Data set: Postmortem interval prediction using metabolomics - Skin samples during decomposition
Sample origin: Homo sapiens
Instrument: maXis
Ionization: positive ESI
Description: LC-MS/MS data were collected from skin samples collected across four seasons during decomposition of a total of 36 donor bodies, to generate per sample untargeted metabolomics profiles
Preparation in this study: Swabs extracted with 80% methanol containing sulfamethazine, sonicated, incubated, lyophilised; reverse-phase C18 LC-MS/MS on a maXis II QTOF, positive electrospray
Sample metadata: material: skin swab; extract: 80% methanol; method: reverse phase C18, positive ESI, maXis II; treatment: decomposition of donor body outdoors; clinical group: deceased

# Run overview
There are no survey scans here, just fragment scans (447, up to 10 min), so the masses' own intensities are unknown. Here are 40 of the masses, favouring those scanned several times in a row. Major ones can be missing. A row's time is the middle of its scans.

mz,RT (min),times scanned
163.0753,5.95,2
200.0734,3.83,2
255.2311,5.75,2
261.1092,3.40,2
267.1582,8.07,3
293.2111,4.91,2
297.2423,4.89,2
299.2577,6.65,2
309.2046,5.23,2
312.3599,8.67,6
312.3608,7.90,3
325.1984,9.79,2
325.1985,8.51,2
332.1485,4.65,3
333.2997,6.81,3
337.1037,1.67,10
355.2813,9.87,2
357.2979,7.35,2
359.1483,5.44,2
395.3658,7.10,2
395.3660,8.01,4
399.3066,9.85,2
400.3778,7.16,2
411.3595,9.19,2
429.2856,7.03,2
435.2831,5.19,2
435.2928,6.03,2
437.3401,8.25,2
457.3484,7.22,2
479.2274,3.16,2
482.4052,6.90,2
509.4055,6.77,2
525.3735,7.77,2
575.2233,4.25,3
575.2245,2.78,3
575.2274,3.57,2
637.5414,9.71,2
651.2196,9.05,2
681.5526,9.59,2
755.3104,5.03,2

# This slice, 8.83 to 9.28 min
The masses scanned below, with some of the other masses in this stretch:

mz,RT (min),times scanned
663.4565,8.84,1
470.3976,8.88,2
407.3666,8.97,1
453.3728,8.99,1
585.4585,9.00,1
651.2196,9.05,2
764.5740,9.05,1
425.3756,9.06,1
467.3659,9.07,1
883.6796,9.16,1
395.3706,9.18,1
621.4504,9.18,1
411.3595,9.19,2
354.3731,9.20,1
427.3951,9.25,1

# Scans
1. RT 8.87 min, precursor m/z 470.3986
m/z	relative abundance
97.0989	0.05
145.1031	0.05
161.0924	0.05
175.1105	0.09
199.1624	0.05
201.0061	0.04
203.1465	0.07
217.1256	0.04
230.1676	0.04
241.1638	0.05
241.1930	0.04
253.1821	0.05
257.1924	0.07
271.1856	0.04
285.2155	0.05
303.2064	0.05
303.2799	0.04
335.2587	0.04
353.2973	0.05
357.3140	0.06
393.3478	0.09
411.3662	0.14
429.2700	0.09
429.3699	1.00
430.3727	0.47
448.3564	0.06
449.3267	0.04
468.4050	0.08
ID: Tentative composition C31H52NO2+. This ion alone may not settle the call. (p = 0.76).
Fragment ions:
175.1105 C12H15O+
241.1930 C18H25+
257.1924 C18H25O+
357.3140 C25H41O+ loss of C6H11NO
393.3478 C29H45+ loss of C2H7NO2
411.3662 C29H47O+ loss of C2H5NO
429.3699 C29H49O2+ loss of C2H3N

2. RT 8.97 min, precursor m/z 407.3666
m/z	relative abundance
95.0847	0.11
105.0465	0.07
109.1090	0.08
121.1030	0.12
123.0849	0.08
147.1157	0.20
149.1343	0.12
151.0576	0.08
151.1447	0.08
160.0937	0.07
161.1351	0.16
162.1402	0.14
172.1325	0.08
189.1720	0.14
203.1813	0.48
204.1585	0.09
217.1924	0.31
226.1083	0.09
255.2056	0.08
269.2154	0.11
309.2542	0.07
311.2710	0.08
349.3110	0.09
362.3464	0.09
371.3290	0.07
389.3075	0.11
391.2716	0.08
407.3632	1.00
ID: Tentative composition C30H47+. A better scan would help confirm this.

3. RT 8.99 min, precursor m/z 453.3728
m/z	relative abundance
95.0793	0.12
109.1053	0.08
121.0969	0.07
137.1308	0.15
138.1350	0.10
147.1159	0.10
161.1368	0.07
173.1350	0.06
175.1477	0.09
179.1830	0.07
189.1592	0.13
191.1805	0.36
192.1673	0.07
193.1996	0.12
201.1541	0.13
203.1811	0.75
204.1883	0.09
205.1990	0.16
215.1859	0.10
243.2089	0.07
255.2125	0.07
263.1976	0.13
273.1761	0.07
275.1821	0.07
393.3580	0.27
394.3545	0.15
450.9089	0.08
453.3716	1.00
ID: Ion formula C31H49O2+; adduct and structure open.

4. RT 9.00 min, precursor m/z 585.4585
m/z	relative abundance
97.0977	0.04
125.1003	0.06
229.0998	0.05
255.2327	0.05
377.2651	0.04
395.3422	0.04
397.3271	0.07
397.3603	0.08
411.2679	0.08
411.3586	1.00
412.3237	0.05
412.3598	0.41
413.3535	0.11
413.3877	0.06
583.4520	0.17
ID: Candidate ion formulas, none certain: C36H61N2O4+, score 0.10.

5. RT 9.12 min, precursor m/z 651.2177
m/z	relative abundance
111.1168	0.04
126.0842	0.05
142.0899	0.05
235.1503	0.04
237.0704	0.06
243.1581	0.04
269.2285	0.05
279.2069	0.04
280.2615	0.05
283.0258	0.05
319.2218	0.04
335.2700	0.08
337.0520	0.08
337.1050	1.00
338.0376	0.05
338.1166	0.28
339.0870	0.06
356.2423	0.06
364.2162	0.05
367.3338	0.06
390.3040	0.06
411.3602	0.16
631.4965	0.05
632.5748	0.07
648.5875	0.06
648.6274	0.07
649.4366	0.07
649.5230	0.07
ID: Ion formula C36H36NaO10+; adduct and structure open. A better scan would help confirm this. (p = 0.95).
Fragment ions:
111.1168 C8H15+
235.1503 C18H19+
269.2285 C20H29+

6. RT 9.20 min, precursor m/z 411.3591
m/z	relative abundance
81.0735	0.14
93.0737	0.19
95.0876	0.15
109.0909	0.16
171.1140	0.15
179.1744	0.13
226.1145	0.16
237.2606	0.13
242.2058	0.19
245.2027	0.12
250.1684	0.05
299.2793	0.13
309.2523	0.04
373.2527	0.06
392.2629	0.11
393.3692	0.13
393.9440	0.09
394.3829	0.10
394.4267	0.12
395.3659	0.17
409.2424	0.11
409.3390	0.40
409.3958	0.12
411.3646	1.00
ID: Tentative composition C29H47O+. A better scan would help confirm this. Much of the strong signal is not assigned to this ion.

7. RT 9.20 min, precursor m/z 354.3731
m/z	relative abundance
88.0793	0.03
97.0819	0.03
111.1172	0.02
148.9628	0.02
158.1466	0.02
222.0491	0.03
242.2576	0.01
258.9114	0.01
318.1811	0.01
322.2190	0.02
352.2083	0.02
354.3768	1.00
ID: Tentative composition C23H48NO+. A better scan would help confirm this.

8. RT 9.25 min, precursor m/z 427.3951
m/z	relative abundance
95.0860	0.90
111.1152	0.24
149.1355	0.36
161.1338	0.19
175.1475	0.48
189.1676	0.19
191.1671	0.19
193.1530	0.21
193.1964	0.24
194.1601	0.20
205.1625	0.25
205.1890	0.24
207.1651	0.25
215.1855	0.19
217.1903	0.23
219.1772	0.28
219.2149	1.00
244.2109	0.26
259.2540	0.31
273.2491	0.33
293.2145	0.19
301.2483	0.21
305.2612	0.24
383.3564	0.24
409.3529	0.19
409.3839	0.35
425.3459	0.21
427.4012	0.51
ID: Neutral losses: H2O to 409.3839. Small ions: 111.1152 C8H15+, 95.0860 C7H11+.

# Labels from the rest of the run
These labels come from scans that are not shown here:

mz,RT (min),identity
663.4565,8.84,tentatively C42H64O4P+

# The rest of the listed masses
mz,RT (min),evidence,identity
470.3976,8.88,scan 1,tentatively C31H52NO2+
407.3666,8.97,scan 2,tentatively C30H47+
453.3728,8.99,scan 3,probably C31H49O2+
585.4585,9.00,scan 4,unlabelled
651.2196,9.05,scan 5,probably C36H36NaO10+
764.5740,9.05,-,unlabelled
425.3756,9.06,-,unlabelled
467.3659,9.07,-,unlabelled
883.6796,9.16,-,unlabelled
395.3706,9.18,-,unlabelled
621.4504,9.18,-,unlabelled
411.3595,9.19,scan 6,tentatively C29H47O+ (the spectrum may be mixed)
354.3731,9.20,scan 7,tentatively C23H48NO+
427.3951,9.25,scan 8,unlabelled